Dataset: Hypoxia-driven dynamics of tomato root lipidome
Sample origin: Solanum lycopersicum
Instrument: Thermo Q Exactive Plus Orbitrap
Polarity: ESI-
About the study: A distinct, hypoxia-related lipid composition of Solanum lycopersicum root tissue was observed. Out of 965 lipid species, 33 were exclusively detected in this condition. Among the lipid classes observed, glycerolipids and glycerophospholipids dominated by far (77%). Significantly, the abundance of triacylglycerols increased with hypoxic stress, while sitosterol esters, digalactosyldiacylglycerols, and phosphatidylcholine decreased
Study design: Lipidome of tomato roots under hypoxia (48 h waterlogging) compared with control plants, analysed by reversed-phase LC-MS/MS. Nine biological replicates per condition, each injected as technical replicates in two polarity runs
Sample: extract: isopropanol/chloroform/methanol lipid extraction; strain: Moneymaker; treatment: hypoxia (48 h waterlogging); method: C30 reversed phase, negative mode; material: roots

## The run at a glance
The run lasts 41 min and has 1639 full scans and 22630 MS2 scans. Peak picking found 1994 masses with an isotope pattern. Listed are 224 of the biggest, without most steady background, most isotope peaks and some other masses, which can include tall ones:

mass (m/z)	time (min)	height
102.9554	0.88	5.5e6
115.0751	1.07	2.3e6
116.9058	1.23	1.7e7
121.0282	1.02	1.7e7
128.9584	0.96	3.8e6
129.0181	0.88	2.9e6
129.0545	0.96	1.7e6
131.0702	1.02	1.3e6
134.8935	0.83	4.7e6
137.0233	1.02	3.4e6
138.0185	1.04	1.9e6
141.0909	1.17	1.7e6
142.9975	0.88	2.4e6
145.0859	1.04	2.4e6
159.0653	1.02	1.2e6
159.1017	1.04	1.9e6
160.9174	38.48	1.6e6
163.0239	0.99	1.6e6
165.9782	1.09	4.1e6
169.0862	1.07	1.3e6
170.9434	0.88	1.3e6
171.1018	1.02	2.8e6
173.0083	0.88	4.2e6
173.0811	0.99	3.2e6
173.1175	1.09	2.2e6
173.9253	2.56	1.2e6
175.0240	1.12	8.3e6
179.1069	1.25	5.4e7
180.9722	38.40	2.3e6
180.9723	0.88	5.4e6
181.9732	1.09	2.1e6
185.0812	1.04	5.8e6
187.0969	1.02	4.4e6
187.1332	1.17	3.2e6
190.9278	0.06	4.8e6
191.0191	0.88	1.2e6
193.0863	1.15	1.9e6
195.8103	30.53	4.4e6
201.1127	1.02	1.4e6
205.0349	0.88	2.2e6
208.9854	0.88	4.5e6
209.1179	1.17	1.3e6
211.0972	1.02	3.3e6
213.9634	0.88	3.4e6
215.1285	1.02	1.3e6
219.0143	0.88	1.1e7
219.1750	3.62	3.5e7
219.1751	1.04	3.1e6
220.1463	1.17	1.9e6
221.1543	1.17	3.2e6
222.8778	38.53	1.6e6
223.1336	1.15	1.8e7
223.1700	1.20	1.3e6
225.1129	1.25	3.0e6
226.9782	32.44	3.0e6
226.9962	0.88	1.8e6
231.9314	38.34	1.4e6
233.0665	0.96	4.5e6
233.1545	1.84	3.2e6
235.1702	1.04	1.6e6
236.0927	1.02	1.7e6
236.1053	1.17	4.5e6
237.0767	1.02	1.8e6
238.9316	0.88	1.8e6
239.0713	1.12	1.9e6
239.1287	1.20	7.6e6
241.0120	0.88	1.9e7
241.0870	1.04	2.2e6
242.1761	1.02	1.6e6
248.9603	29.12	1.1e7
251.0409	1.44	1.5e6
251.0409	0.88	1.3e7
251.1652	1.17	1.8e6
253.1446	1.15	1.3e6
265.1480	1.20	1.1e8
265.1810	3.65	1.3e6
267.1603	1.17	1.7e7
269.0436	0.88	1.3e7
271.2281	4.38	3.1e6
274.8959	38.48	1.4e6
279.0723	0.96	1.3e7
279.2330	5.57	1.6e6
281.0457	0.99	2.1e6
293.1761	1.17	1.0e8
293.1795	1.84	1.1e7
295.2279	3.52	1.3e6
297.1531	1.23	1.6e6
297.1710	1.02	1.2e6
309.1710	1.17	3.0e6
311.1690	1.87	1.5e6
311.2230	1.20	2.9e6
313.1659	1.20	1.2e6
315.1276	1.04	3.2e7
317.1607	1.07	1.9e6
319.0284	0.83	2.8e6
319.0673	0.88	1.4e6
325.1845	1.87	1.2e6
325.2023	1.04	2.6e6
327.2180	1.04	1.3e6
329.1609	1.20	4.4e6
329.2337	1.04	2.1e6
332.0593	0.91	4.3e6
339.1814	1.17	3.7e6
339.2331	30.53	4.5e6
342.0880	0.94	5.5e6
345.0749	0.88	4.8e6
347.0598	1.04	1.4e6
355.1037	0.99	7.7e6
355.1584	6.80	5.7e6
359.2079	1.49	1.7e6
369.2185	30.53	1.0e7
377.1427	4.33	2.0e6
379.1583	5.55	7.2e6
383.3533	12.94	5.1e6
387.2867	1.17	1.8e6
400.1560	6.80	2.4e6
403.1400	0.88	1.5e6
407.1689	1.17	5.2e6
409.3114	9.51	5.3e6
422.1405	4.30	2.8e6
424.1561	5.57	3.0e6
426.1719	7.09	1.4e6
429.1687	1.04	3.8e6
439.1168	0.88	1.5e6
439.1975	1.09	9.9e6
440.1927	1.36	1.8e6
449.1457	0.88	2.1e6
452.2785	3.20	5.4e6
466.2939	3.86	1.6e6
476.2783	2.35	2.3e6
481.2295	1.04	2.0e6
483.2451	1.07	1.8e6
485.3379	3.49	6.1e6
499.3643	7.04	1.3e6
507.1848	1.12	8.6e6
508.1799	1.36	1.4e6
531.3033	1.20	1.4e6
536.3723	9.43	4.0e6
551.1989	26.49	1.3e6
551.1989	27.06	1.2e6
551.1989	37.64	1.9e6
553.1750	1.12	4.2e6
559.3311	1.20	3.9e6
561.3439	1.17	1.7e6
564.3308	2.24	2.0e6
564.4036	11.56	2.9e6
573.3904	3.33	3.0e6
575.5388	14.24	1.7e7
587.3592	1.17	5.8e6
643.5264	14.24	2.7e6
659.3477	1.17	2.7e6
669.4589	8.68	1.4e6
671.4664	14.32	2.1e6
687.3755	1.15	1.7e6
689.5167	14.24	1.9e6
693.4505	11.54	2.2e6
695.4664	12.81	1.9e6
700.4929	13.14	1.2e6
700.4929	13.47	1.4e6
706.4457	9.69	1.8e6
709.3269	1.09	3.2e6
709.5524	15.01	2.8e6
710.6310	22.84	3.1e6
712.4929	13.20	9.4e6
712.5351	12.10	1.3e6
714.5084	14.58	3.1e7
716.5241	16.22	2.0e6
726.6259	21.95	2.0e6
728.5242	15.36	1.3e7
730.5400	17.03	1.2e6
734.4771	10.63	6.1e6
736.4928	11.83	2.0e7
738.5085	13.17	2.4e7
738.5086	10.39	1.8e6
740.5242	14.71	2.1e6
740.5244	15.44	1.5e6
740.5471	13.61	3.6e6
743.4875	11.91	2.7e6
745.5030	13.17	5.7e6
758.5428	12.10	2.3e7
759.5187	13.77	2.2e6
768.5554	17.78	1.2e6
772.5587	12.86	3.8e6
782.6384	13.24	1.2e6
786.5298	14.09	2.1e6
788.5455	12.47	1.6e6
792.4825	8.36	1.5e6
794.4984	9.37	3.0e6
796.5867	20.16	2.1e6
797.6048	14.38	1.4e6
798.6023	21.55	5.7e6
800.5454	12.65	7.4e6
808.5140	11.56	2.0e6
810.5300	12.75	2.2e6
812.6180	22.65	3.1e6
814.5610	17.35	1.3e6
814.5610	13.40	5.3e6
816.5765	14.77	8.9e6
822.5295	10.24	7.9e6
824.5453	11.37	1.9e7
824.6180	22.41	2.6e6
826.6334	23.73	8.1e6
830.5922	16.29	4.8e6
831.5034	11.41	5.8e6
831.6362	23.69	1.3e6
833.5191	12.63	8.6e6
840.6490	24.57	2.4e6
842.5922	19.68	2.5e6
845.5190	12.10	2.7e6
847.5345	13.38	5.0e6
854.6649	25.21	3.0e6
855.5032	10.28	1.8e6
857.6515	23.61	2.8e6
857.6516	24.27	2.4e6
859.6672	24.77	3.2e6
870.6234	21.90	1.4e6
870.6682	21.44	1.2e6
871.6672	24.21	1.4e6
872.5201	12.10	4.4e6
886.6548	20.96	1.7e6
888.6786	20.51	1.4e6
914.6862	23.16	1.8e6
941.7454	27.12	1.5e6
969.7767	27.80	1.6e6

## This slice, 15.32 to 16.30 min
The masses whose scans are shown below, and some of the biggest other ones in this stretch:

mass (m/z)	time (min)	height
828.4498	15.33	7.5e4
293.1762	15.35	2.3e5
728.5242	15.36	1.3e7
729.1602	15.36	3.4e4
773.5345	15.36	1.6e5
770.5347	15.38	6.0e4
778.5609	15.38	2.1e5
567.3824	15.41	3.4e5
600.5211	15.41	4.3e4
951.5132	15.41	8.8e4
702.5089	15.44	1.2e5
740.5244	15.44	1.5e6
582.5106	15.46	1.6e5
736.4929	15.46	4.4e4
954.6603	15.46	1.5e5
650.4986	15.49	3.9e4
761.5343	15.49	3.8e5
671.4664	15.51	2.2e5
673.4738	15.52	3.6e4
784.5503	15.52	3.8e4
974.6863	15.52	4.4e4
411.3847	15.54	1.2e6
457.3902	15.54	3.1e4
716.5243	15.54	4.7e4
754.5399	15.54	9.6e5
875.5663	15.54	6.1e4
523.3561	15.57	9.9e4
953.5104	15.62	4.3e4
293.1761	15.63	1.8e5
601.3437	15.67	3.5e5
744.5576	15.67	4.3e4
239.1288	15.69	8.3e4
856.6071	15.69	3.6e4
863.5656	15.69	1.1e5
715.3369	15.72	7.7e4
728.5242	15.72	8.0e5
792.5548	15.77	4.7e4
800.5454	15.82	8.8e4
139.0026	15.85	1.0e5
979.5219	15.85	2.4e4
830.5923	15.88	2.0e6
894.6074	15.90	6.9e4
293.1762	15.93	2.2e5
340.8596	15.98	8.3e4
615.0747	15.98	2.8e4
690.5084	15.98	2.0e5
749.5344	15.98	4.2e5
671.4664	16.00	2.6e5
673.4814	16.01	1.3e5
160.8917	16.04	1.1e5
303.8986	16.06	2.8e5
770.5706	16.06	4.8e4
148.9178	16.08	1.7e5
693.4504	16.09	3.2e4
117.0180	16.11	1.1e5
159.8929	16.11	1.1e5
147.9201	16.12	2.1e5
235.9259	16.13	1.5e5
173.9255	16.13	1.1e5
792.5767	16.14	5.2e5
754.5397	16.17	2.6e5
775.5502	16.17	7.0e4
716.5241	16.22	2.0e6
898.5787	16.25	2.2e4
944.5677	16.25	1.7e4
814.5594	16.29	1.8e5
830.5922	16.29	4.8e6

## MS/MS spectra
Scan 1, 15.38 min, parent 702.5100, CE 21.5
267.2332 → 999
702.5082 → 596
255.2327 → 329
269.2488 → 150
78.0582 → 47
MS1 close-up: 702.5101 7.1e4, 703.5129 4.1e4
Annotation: Likely formula C38H74NO8P ([M-H]-, ion C38H73NO8P-).
Peak formulas, by exact mass: 255.2327: C16H31O2- | 267.2332: C17H31O2- | 269.2488: C17H33O2- | 702.5082: C38H73NO8P- (precursor)

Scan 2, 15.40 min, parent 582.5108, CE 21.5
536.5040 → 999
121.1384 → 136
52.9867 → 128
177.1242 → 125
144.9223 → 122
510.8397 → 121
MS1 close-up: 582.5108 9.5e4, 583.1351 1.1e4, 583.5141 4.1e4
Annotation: Composition C35H68NO5-; not identified further. Likely class: Sphingolipids.
Peak formulas, by exact mass: 536.5040: C34H66NO3- (CH2O2 lost)

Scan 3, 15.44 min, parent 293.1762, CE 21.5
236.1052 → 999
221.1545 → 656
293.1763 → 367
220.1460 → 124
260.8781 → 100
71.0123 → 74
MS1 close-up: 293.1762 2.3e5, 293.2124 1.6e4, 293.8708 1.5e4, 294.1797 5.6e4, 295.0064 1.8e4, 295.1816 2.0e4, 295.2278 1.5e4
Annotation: Likely formula C17H26O4 ([M-H]-, ion C17H25O4-).
Chance of each structure for C17H26O4 [M-H]-: CC(C)(C)C1=CC(O)(CCC(=O)O)C=C(C(C)(C)C)C1=O 0.37 | CCOC(=O)C1=CC(O)(C(C)(C)C)C(=O)C(C(C)(C)C)=C1 0.04 | (3,5-ditert-butyl-4-hydroxyphenyl) 3-hydroxypropanoate, CC(C)(C)c1cc(OC(=O)CCO)cc(C(C)(C)C)c1O 0.04 | none of these 0.55
Peak formulas, by exact mass: 220.1460: C14H20O2-• | 221.1545: C14H21O2- (C3H4O2 lost) | 236.1052: C13H16O4-• | 293.1763: C17H25O4- (precursor)

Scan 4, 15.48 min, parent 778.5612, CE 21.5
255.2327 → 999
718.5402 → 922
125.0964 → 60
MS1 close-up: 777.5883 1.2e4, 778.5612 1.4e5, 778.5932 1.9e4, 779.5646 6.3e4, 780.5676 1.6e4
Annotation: [M+HCOO]- of PC 16:0_16:0, C40H80NO8P (rule-based lipid annotation).
Peak formulas, by exact mass: 125.0964: C8H13O- | 255.2327: C16H31O2- | 718.5402: C39H77NO8P- (C2H4O2 lost)

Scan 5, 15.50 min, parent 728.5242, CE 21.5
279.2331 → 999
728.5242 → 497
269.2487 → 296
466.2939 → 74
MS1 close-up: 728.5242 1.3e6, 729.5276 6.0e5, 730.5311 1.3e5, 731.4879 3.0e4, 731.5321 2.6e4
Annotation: Lipid: PE 17:0_18:2 (C40H76NO8P, [M-H]-).
Peak formulas, by exact mass: 269.2487: C17H33O2- | 279.2331: C18H31O2- | 466.2939: C22H45NO7P- | 728.5242: C40H75NO8P- (precursor)

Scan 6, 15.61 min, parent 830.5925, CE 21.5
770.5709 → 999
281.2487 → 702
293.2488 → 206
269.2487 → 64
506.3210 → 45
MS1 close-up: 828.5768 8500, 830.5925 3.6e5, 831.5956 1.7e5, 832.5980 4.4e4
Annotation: Lipid: PC 18:1_18:1 (C44H84NO8P, [M+HCOO]-). Double-bond positions are not determined.
Peak formulas, by exact mass: 269.2487: C17H33O2- | 281.2487: C18H33O2- | 293.2488: C19H33O2- | 770.5709: C43H81NO8P- (C2H4O2 lost)

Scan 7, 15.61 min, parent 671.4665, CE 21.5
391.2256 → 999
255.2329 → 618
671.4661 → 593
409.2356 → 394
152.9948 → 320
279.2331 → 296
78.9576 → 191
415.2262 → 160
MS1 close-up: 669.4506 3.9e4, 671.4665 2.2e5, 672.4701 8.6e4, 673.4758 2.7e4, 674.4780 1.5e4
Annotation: PA 16:0_18:2, C37H69O8P, [M-H]-; phosphatidic acid by its class-specific fragments.
Peak formulas, by exact mass: 255.2329: C16H31O2- | 279.2331: C18H31O2- | 391.2256: C19H36O6P- | 409.2356: C19H38O7P- | 415.2262: C21H36O6P- | 671.4661: C37H68O8P- (precursor)

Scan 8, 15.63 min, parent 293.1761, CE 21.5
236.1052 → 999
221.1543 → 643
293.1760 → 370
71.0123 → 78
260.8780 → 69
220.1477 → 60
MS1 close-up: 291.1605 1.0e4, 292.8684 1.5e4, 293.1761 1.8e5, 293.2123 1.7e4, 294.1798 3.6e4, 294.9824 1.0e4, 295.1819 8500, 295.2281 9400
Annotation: Likely formula C17H26O4 ([M-H]-, ion C17H25O4-).
Chance of each structure for C17H26O4 [M-H]-: CC(C)(C)C1=CC(O)(CCC(=O)O)C=C(C(C)(C)C)C1=O 0.37 | CCOC(=O)C1=CC(O)(C(C)(C)C)C(=O)C(C(C)(C)C)=C1 0.04 | (3,5-ditert-butyl-4-hydroxyphenyl) 3-hydroxypropanoate, CC(C)(C)c1cc(OC(=O)CCO)cc(C(C)(C)C)c1O 0.04 | none of these 0.55
Peak formulas, by exact mass: 221.1543: C14H21O2- (C3H4O2 lost) | 236.1052: C13H16O4-• | 293.1760: C17H25O4- (precursor)

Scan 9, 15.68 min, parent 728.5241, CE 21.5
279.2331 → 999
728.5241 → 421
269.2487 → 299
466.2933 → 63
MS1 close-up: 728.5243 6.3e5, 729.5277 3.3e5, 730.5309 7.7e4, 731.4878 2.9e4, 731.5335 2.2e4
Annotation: [M-H]- of PE 17:0_18:2, C40H76NO8P (rule-based lipid annotation). Chain lengths come from the fragments; sn-positions and double-bond positions are open.
Peak formulas, by exact mass: 269.2487: C17H33O2- | 279.2331: C18H31O2- | 466.2933: C22H45NO7P- | 728.5241: C40H75NO8P- (precursor)

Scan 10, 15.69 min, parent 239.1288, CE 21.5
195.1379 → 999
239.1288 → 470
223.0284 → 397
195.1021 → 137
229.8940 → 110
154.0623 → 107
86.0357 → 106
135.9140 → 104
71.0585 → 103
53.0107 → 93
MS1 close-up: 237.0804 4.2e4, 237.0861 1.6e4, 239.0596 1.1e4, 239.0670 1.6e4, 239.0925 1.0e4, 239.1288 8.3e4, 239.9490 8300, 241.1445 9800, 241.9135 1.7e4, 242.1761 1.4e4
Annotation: Mass differences fit CO2 to 195.1379.

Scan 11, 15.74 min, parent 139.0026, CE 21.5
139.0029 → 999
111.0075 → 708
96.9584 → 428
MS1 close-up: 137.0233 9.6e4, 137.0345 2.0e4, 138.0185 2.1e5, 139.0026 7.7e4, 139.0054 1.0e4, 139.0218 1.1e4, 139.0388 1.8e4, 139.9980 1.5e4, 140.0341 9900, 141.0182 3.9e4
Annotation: Likely inorganic or metal-containing ion. A better scan would help confirm this.

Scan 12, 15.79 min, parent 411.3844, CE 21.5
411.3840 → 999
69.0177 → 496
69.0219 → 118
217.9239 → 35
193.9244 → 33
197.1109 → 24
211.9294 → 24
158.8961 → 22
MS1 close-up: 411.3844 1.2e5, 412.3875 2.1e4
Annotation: Best ion formula, uncertain: C26H51O3-. A better scan would help confirm this.

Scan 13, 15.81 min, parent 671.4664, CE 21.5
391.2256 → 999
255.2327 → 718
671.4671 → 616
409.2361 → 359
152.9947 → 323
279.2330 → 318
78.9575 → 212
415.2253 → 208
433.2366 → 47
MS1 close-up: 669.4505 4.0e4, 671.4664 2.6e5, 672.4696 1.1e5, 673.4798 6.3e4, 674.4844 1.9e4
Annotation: [M-H]- of PA 16:0_18:2, C37H69O8P (rule-based lipid annotation). Double-bond positions are not determined.
Peak formulas, by exact mass: 255.2327: C16H31O2- | 279.2330: C18H31O2- | 391.2256: C19H36O6P- | 409.2361: C19H38O7P- | 415.2253: C21H36O6P- | 433.2366: C21H38O7P- | 671.4671: C37H68O8P- (precursor)

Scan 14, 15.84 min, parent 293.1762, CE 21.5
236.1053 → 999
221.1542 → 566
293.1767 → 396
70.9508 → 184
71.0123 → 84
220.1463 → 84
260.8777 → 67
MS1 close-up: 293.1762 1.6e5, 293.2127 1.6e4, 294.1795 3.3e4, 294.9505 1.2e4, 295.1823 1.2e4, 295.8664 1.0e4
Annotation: Likely formula C17H26O4 ([M-H]-, ion C17H25O4-).
Chance of each structure for C17H26O4 [M-H]-: CC(C)(C)C1=CC(O)(CCC(=O)O)C=C(C(C)(C)C)C1=O 0.37 | CCOC(=O)C1=CC(O)(C(C)(C)C)C(=O)C(C(C)(C)C)=C1 0.04 | (3,5-ditert-butyl-4-hydroxyphenyl) 3-hydroxypropanoate, CC(C)(C)c1cc(OC(=O)CCO)cc(C(C)(C)C)c1O 0.04 | none of these 0.55
Peak formulas, by exact mass: 221.1542: C14H21O2- (C3H4O2 lost) | 236.1053: C13H16O4-• | 293.1767: C17H25O4- (precursor)

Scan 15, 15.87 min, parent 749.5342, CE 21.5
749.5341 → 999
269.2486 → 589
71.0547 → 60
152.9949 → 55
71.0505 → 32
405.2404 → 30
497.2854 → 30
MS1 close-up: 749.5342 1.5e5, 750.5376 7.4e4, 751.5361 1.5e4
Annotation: The fragments point to phosphatidylglycerol (or its isomer BMP): PG 17:0_17:0, C40H79O10P, [M-H]-. Branching and the place of the chain on the backbone are not determined.
Peak formulas, by exact mass: 71.0505: C4H7O- | 152.9949: C3H6O5P- | 269.2486: C17H33O2- | 405.2404: C20H38O6P- | 749.5341: C40H78O10P- (precursor)

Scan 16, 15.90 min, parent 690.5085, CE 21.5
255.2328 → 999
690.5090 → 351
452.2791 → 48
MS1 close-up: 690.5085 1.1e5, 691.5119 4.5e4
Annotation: Composition C37H73NO8P-; not identified further.
Peak formulas, by exact mass: 255.2328: C16H31O2- | 452.2791: C21H43NO7P- | 690.5090: C37H73NO8P- (precursor)

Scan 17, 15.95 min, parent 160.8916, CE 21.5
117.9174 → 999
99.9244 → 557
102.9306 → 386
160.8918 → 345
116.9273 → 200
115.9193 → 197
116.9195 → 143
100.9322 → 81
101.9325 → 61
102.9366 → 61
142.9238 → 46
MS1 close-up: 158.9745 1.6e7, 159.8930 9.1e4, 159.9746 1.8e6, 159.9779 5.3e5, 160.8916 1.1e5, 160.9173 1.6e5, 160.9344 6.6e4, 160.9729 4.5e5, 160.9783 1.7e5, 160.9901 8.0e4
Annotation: Likely inorganic or metal-containing ion. The spectrum may be mixed.

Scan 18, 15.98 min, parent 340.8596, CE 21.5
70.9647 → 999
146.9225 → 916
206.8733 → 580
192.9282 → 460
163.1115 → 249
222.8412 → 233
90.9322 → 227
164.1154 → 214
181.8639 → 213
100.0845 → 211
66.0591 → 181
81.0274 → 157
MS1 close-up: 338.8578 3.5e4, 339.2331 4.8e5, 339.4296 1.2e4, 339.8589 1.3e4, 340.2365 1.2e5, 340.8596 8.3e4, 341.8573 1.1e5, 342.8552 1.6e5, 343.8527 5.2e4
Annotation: Likely inorganic or metal-containing ion. The spectrum may be mixed.

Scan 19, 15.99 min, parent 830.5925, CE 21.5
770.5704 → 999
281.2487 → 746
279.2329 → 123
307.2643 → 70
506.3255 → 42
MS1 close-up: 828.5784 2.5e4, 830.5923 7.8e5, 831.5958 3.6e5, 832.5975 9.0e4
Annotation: The fragments point to phosphatidylcholine: PC 18:1_18:1, C44H84NO8P, [M+HCOO]-. Double-bond positions are not determined.
Peak formulas, by exact mass: 279.2329: C18H31O2- | 281.2487: C18H33O2- | 307.2643: C20H35O2- | 506.3255: C25H49NO7P- | 770.5704: C43H81NO8P- (C2H4O2 lost)

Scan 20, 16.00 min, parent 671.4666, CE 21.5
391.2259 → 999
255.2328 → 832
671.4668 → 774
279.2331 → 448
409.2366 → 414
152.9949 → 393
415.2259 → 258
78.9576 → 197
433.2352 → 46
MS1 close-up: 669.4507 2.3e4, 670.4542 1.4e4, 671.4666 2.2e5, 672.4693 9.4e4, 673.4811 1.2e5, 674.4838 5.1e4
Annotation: Level 3: PA 16:0_18:2 | C37H69O8P | [M-H]-. Double-bond positions are not determined.
Peak formulas, by exact mass: 152.9949: C3H6O5P- | 255.2328: C16H31O2- | 279.2331: C18H31O2- | 391.2259: C19H36O6P- | 409.2366: C19H38O7P- | 415.2259: C21H36O6P- | 433.2352: C21H38O7P- | 671.4668: C37H68O8P- (precursor)

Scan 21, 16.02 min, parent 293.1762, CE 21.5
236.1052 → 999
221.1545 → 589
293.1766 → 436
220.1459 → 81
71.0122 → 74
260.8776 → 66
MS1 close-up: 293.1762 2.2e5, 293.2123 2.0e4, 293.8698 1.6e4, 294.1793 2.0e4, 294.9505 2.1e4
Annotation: Likely formula C17H26O4 ([M-H]-, ion C17H25O4-).
Chance of each structure for C17H26O4 [M-H]-: CC(C)(C)C1=CC(O)(CCC(=O)O)C=C(C(C)(C)C)C1=O 0.37 | CCOC(=O)C1=CC(O)(C(C)(C)C)C(=O)C(C(C)(C)C)=C1 0.04 | (3,5-ditert-butyl-4-hydroxyphenyl) 3-hydroxypropanoate, CC(C)(C)c1cc(OC(=O)CCO)cc(C(C)(C)C)c1O 0.04 | none of these 0.55
Peak formulas, by exact mass: 221.1545: C14H21O2- (C3H4O2 lost) | 236.1052: C13H16O4-• | 293.1766: C17H25O4- (precursor)

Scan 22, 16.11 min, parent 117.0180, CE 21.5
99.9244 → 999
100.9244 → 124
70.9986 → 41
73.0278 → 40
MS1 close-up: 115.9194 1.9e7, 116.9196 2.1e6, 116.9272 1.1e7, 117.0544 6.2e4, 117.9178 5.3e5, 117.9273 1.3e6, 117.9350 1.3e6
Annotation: Likely inorganic or metal-containing ion. A better scan would help confirm this. The spectrum may be mixed.

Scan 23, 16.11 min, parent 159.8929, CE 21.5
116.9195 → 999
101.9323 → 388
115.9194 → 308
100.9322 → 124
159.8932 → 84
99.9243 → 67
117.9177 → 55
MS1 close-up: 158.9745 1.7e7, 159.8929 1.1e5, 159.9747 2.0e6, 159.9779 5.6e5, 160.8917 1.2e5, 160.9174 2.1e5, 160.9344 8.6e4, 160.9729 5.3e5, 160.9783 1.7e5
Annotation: Likely inorganic or metal-containing ion. The spectrum may be mixed.

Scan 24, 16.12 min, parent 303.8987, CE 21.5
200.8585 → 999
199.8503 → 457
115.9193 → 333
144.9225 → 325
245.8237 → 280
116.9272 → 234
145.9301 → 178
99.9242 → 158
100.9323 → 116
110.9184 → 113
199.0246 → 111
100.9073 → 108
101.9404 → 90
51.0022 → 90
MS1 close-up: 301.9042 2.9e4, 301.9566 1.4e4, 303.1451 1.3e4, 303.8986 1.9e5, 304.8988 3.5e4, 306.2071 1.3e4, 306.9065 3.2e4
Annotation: Likely inorganic or metal-containing ion.

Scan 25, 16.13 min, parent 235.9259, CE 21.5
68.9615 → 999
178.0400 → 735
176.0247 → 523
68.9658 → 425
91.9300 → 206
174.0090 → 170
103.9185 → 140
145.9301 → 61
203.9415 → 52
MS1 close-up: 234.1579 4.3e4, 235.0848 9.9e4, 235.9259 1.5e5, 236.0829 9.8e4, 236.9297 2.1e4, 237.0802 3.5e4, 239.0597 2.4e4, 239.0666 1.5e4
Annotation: Likely inorganic or metal-containing ion. A better scan would help confirm this.

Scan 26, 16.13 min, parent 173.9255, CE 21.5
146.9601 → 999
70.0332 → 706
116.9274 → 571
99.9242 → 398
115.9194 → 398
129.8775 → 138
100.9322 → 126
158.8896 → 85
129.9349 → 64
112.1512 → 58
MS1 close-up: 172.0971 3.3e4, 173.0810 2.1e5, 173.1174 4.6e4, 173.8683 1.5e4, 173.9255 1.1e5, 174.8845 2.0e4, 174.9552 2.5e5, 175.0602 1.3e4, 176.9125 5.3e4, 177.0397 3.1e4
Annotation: Likely inorganic or metal-containing ion.

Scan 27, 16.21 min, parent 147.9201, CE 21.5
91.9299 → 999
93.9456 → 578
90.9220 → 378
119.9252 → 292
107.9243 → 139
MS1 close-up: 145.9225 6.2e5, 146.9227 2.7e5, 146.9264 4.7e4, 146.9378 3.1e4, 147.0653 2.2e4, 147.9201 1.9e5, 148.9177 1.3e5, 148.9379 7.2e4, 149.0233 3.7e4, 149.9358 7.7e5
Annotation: Likely inorganic or metal-containing ion.

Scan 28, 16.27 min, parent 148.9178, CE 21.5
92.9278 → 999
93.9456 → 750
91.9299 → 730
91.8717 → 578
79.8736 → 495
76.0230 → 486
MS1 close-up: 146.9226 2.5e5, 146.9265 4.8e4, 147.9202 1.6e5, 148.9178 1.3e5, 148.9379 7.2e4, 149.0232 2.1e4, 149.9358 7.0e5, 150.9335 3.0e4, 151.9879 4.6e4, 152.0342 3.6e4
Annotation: Likely inorganic or metal-containing ion. A better scan would help confirm this.

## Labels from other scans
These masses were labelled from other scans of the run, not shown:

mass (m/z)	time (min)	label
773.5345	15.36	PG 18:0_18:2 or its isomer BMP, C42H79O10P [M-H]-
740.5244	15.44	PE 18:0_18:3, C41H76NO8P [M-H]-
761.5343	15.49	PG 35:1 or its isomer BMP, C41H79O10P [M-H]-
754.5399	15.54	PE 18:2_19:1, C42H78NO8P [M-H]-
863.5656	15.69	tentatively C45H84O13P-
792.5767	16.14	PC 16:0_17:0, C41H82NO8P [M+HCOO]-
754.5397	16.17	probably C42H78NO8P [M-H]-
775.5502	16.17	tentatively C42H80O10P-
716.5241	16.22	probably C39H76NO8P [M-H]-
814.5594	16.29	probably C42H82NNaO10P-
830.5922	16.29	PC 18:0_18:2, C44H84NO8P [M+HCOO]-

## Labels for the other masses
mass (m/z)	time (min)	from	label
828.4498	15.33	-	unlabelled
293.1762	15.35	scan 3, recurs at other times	probably C17H26O4 [M-H]- (perhaps background, or a peak's tail)
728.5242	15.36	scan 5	PE 17:0_18:2, C40H76NO8P [M-H]-
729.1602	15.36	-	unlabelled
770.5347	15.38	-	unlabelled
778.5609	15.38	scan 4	PC 16:0_16:0, C40H80NO8P [M+HCOO]-
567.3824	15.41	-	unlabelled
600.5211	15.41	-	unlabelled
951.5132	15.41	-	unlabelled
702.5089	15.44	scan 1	probably C38H74NO8P [M-H]-
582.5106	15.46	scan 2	C35H68NO5-
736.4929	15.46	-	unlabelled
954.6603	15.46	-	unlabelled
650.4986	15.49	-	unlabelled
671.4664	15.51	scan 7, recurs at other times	PA 16:0_18:2, C37H69O8P [M-H]- (perhaps background, or a peak's tail)
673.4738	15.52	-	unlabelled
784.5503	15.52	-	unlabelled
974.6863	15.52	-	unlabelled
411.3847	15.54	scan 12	tentatively C26H51O3-
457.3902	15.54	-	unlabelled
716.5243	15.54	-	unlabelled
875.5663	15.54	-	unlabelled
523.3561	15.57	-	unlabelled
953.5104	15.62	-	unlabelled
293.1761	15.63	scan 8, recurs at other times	probably C17H26O4 [M-H]- (perhaps background, or a peak's tail)
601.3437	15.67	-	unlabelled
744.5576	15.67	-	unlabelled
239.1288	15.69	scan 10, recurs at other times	unlabelled (perhaps background, or a peak's tail)
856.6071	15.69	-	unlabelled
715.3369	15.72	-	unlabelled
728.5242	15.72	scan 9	PE 17:0_18:2, C40H76NO8P [M-H]-
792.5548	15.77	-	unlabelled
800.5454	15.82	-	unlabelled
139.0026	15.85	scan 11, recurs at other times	probably an inorganic or metal-containing ion (perhaps background, or a peak's tail)
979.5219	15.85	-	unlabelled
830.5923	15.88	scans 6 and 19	PC 18:1_18:1, C44H84NO8P [M+HCOO]-
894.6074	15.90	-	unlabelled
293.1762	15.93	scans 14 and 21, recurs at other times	probably C17H26O4 [M-H]- (perhaps background, or a peak's tail)
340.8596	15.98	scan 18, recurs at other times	probably an inorganic or metal-containing ion (perhaps background, or a peak's tail)
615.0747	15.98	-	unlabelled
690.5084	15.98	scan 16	C37H73NO8P-
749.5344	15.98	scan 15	PG 17:0_17:0 or its isomer BMP, C40H79O10P [M-H]-
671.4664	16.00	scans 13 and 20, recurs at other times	PA 16:0_18:2, C37H69O8P [M-H]- (perhaps background, or a peak's tail)
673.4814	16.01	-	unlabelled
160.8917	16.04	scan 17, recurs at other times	probably an inorganic or metal-containing ion (perhaps background, or a peak's tail)
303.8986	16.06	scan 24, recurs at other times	probably an inorganic or metal-containing ion (perhaps background, or a peak's tail)
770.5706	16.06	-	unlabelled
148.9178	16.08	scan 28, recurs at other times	probably an inorganic or metal-containing ion (perhaps background, or a peak's tail)
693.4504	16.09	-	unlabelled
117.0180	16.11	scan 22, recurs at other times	probably an inorganic or metal-containing ion (perhaps background, or a peak's tail)
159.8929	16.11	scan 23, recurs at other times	probably an inorganic or metal-containing ion (perhaps background, or a peak's tail)
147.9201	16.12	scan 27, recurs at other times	probably an inorganic or metal-containing ion (perhaps background, or a peak's tail)
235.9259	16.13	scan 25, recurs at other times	probably an inorganic or metal-containing ion (perhaps background, or a peak's tail)
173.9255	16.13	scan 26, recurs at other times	probably an inorganic or metal-containing ion (perhaps background, or a peak's tail)
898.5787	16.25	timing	probably [M+HCOO+HCOONa]- of the molecule that gives 830.5922 (PC 18:0_18:2)
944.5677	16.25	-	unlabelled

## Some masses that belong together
- At 16.29 min, 2 masses probably come from one molecule, PC 18:0_18:2 (C44H84NO8P): 830.5922 [M+HCOO]- and 898.5787 [M+HCOO+HCOONa]-.